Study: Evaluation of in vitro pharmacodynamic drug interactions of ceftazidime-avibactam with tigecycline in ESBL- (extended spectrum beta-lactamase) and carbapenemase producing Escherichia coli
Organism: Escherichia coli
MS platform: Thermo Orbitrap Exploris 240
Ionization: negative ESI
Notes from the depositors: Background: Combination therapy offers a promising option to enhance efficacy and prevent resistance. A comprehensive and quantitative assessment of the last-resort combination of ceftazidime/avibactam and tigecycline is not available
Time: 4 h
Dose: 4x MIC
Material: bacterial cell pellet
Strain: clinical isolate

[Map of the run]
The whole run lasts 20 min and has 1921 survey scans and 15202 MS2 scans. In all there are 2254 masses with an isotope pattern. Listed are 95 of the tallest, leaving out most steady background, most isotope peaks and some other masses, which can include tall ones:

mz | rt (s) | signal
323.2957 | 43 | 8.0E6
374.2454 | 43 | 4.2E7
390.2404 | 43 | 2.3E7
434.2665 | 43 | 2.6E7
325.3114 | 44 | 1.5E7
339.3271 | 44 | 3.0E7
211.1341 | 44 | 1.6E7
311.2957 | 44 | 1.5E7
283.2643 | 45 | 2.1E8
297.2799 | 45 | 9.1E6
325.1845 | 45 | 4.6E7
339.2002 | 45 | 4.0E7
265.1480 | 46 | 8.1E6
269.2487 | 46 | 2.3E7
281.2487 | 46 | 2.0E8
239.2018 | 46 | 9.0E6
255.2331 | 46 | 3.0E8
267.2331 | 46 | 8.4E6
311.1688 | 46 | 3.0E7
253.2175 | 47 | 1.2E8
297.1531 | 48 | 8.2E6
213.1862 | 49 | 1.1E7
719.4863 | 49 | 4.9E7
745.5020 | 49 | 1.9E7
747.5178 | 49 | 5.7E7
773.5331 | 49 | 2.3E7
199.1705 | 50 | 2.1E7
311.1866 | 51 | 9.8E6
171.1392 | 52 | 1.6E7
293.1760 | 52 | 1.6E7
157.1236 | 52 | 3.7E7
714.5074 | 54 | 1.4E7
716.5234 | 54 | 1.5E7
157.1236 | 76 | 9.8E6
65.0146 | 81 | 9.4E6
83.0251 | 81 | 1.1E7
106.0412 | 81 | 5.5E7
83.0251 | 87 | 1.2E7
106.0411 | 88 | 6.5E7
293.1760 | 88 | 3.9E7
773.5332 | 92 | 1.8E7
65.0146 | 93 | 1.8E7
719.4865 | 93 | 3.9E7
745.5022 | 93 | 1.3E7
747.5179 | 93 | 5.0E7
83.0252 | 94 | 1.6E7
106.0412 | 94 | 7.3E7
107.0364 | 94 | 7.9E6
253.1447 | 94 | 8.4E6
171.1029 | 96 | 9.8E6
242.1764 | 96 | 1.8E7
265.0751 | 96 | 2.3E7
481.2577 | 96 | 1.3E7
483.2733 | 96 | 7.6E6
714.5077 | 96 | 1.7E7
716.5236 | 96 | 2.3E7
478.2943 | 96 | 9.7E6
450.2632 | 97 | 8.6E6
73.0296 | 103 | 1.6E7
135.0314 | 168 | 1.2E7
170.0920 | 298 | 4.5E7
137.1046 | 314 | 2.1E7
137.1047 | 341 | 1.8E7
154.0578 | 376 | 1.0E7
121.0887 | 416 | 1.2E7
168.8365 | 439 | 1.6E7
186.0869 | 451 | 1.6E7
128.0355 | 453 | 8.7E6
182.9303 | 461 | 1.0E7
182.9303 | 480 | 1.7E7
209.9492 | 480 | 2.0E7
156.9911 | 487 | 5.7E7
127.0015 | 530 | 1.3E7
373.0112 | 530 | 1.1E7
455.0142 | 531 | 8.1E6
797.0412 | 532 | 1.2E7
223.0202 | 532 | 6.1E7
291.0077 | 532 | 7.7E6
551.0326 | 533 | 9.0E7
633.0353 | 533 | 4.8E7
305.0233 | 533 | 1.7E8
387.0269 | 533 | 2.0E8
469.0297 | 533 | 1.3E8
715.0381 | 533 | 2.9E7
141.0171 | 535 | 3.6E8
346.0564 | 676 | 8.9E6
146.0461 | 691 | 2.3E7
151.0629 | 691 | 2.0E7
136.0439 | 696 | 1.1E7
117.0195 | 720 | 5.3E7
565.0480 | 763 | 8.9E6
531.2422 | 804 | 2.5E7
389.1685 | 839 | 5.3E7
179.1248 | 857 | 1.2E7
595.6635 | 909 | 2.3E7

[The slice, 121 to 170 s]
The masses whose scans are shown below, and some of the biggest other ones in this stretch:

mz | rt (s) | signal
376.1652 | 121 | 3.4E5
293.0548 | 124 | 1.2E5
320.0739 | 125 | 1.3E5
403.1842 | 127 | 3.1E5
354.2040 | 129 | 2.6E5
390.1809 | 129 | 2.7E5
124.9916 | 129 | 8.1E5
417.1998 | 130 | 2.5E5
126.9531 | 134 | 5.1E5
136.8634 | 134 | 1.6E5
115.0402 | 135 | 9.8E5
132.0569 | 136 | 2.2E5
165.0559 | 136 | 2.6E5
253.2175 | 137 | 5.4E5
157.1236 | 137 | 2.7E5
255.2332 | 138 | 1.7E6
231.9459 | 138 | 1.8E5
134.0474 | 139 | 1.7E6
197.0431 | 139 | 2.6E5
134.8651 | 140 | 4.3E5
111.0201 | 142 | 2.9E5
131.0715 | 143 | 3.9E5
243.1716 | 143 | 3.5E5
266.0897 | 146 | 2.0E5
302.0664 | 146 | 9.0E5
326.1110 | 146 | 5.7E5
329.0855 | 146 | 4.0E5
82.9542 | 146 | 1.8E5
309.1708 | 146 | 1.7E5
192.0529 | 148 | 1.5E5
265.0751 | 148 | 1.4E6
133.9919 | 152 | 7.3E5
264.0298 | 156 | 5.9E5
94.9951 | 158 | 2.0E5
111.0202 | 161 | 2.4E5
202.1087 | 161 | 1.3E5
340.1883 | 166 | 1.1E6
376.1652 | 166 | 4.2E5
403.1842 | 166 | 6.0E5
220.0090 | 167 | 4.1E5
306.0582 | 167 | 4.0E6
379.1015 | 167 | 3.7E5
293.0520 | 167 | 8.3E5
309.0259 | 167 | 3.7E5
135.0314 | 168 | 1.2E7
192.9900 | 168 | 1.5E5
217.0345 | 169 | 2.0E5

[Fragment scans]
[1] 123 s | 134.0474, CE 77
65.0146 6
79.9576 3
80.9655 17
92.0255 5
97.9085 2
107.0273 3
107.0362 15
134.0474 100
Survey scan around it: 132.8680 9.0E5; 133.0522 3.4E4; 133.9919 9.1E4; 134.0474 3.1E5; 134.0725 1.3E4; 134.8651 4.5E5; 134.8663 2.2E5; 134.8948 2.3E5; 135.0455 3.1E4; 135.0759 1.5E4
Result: Ion formula C5H4N5-; adduct and structure open.
Peak assignments: 65.0146 = C3HN2- loss of C2H3N3 | 92.0255 = C4H2N3- loss of CH2N2 | 107.0362 = C4H3N4- loss of HCN | 134.0474 = C5H4N5- precursor

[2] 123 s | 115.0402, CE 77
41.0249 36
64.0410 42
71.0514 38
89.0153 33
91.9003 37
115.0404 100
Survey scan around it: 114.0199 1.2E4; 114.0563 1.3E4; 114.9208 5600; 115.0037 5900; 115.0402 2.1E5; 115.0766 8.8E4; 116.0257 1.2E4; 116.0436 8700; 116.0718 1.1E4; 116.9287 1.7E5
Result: Ion formula probably C5H7O3-.

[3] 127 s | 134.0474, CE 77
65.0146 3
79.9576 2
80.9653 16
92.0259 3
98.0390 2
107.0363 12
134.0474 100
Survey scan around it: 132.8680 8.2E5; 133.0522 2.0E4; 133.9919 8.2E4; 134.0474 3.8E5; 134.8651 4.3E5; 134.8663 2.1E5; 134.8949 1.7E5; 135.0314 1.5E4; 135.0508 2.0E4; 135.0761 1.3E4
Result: Ion formula C5H4N5-; adduct and structure open.

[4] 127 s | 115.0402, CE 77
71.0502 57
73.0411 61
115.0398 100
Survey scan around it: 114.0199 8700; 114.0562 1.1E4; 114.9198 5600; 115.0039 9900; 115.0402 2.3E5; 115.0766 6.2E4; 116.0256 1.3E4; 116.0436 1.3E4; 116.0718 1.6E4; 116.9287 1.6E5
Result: Ion C5H7O3-, likely [M-H]- of C5H8O3; structure open.

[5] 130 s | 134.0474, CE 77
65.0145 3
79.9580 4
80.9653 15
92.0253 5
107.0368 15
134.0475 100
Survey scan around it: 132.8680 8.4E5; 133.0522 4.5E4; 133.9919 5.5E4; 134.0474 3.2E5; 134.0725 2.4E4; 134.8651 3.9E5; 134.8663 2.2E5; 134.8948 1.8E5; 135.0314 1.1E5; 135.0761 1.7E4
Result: Ion formula C5H4N5-; adduct and structure open.
Peak assignments: 65.0145 = C3HN2- loss of C2H3N3 | 92.0253 = C4H2N3- loss of CH2N2 | 107.0368 = C4H3N4- loss of HCN | 134.0475 = C5H4N5- precursor

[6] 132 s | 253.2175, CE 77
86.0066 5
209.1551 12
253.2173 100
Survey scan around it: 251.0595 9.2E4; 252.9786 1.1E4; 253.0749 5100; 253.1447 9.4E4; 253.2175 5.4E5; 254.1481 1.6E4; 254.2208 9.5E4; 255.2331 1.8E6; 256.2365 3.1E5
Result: Ion C16H29O2-, likely [M-H]- of C16H30O2; structure open. A better scan would help confirm this.
Peak assignments: 209.1551 = C13H21O2- loss of C3H8 | 253.2173 = C16H29O2- precursor

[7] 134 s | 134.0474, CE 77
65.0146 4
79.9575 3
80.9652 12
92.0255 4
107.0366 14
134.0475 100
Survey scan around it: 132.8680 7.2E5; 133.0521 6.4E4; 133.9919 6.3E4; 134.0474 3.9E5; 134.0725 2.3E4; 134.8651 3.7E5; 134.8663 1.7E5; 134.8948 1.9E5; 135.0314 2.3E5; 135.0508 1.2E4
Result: [M-H]- of C5H5N5, probably Adenine, Nc1nc[nH]c2ncnc1-2.
Possible structures for C5H5N5 [M-H]- (probability): Adenine, Nc1nc[nH]c2ncnc1-2 82% | something else 18%
Peak assignments: 65.0146 = C3HN2- loss of C2H3N3 | 92.0255 = C4H2N3- loss of CH2N2 | 107.0366 = C4H3N4- loss of HCN | 134.0475 = C5H4N5- precursor

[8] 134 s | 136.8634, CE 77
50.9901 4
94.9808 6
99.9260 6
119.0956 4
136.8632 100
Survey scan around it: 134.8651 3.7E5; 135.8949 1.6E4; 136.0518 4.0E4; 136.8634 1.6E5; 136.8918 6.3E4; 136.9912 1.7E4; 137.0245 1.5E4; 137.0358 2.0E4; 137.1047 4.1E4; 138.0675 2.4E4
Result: Likely inorganic or metal-containing ion. A better scan would help confirm this. The spectrum may be mixed.

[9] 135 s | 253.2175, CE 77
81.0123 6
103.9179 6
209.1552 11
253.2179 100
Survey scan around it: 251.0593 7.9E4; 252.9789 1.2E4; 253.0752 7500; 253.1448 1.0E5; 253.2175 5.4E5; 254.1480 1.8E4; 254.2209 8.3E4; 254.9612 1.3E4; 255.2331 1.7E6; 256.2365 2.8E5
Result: Ion formula C16H29O2-; adduct and structure open. Possibly formed in the source.

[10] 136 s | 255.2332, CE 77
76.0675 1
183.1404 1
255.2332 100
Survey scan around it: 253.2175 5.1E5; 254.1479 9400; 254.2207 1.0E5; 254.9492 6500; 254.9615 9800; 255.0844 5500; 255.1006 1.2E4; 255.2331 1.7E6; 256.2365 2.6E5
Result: Ion formula C16H31O2-; adduct and structure open. A better scan would help confirm this.

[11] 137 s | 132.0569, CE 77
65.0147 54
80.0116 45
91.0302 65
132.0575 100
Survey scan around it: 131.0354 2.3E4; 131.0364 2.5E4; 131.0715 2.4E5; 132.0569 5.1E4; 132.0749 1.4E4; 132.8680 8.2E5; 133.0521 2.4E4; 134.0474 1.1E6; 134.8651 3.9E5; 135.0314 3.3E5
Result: Ion C7H6N3-, likely [M-H]- of C7H7N3; structure open.
Peak assignments: 65.0147 = C3HN2- loss of C4H5N | 91.0302 = C5H3N2- loss of C2H3N | 132.0575 = C7H6N3- precursor

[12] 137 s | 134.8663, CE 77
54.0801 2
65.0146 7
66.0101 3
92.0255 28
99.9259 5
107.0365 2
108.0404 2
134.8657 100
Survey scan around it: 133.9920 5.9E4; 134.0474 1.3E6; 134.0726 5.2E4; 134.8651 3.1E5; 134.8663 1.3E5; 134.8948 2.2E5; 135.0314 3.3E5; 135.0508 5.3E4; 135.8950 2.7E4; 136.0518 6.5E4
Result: Formula: undetermined. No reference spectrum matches. The spectrum may be mixed.

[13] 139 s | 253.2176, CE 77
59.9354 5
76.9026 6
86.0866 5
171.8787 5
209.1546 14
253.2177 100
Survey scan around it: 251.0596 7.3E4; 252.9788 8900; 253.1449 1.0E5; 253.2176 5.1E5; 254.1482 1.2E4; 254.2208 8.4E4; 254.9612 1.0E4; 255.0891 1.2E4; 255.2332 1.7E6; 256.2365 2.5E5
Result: Ion formula C16H29O2-; adduct and structure open. Possibly formed in the source.

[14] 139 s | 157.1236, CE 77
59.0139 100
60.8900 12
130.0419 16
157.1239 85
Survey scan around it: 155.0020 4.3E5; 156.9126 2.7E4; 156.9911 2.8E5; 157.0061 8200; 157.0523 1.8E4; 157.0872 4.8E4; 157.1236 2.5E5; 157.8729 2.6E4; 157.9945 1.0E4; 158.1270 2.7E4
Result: Ion C9H17O2-, likely [M-H]- of C9H18O2; structure open. The spectrum may be mixed.
Possible structures for C9H18O2 [M-H]- (probability): Heptyl acetate, CCCCCCCOC(C)=O 28% | something else 72%
Peak assignments: 59.0139 = C2H3O2- loss of C7H14 | 157.1239 = C9H17O2- precursor

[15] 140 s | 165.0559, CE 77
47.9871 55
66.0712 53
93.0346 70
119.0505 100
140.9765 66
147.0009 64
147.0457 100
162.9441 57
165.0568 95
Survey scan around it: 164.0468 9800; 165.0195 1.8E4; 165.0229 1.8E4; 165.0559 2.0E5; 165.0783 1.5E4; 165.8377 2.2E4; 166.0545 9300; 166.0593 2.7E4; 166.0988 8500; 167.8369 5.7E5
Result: Ion formula C9H9O3-; adduct and structure open.

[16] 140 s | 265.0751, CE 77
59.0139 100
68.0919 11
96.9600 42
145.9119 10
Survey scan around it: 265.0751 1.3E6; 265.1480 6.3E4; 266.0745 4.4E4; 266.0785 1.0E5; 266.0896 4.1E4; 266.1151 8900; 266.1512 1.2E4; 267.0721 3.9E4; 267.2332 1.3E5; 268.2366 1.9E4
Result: Ion formula probably C10H17O6S-.
Peak assignments: 59.0139 = C2H3O2- | 96.9600 = HO4S- loss of C10H16O2

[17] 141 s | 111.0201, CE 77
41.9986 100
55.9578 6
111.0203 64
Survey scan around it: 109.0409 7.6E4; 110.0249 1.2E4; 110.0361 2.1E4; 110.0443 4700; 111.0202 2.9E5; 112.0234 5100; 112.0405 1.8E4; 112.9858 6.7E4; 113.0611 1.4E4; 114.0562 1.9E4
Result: Ion formula C4H3N2O2-; adduct and structure open. A better scan would help confirm this.
Peak assignments: 41.9986 = CNO- loss of C3H3NO | 111.0203 = C4H3N2O2- precursor

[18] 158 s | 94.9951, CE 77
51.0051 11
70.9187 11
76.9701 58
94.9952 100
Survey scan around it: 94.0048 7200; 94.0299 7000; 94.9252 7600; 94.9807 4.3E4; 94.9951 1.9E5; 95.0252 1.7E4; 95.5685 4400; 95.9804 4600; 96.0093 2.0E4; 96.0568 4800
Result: Ion C2HF2O2-, likely [M-H]- of C2H2F2O2; structure open.

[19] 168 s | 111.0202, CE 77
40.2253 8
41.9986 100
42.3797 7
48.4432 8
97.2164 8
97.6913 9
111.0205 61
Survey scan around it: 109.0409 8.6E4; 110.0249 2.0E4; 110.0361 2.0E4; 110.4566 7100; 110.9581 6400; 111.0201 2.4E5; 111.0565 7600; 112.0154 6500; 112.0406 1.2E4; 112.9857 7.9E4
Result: Ion formula C4H3N2O2-; adduct and structure open. A better scan would help confirm this.
Peak assignments: 41.9986 = CNO- loss of C3H3NO | 111.0205 = C4H3N2O2- precursor

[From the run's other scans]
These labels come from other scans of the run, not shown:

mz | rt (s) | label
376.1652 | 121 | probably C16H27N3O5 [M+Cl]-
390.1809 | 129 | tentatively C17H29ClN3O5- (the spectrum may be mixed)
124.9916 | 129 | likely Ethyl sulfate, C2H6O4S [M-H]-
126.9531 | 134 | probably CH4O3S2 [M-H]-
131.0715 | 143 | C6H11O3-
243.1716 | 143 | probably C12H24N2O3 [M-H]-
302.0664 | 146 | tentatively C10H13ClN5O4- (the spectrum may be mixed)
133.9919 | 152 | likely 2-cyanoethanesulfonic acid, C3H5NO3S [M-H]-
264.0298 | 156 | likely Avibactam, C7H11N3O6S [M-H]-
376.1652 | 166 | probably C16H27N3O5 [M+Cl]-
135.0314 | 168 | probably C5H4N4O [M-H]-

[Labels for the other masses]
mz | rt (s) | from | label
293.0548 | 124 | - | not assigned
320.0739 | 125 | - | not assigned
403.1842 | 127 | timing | probably [M+NO3]- of the molecule that gives 376.1652 (C16H27N3O5)
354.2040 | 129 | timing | probably [M-H]- of the molecule that gives 390.1809 (tentatively C17H29N3O5)
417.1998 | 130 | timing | probably [M+NO3]- of the molecule that gives 390.1809 (tentatively C17H29N3O5)
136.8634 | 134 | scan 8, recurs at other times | probably an inorganic or metal-containing ion (perhaps background, or a peak's tail)
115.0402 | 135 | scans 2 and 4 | probably C5H8O3 [M-H]-
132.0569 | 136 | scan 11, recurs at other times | probably C7H7N3 [M-H]- (perhaps background, or a peak's tail)
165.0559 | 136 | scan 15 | probably C9H9O3-
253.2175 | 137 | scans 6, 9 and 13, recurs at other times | probably C16H30O2 [M-H]- (perhaps background, or a peak's tail)
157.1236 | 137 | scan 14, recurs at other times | probably C9H18O2 [M-H]- (the spectrum may be mixed) (perhaps background, or a peak's tail)
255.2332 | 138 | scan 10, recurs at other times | probably C16H31O2- (perhaps background, or a peak's tail)
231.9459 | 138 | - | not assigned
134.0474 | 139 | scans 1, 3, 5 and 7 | likely Adenine, C5H5N5 [M-H]-
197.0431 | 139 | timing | probably [M+NO3]- of the molecule that gives 134.0474 (likely Adenine)
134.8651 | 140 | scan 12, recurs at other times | not assigned (perhaps background, or a peak's tail)
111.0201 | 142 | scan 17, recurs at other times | probably C4H3N2O2- (perhaps background, or a peak's tail)
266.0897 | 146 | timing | probably [M-H]- of the molecule that gives 302.0664 (tentatively C10H13N5O4)
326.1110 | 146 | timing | probably [M+CH3COO]- of the molecule that gives 302.0664 (tentatively C10H13N5O4)
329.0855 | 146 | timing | probably [M+NO3]- of the molecule that gives 302.0664 (tentatively C10H13N5O4)
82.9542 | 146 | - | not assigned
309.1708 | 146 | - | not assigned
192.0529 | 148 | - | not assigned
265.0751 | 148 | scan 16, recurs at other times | tentatively C10H17O6S- (perhaps background, or a peak's tail)
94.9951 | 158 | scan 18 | probably C2H2F2O2 [M-H]-
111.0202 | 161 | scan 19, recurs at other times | probably C4H3N2O2- (perhaps background, or a peak's tail)
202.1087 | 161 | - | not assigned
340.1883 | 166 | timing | probably [M-H]- of the molecule that gives 376.1652 (C16H27N3O5)
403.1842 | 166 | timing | probably [M+NO3]- of the molecule that gives 376.1652 (C16H27N3O5)
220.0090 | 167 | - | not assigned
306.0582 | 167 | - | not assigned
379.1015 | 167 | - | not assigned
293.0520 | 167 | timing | probably [2M+Na-2H]- of the molecule that gives 135.0314 (C5H4N4O)
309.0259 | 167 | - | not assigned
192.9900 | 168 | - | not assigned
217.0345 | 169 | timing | probably [M-H+CH3COONa]- of the molecule that gives 135.0314 (C5H4N4O)

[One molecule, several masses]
- At 121 s, 2 masses probably come from one molecule, C16H27N3O5: 376.1652 [M+Cl]- and 403.1842 [M+NO3]-.
- At 129 s, 3 masses probably come from one molecule, C17H29N3O5: 390.1809 [M+Cl]-, 354.2040 [M-H]- and 417.1998 [M+NO3]-.
- At 139 s, 2 masses probably come from one molecule, likely Adenine (C5H5N5): 134.0474 [M-H]- and 197.0431 [M+NO3]-.
- At 146 s, 4 masses probably come from one molecule, C10H13N5O4: 302.0664 [M+Cl]-, 266.0897 [M-H]-, 326.1110 [M+CH3COO]- and 329.0855 [M+NO3]-.
- At 166 s, 3 masses probably come from one molecule, C16H27N3O5: 376.1652 [M+Cl]-, 340.1883 [M-H]- and 403.1842 [M+NO3]-.
- At 168 s, 3 masses probably come from one molecule, C5H4N4O: 135.0314 [M-H]-, 217.0345 [M-H+CH3COONa]- and 293.0520 [2M+Na-2H]-.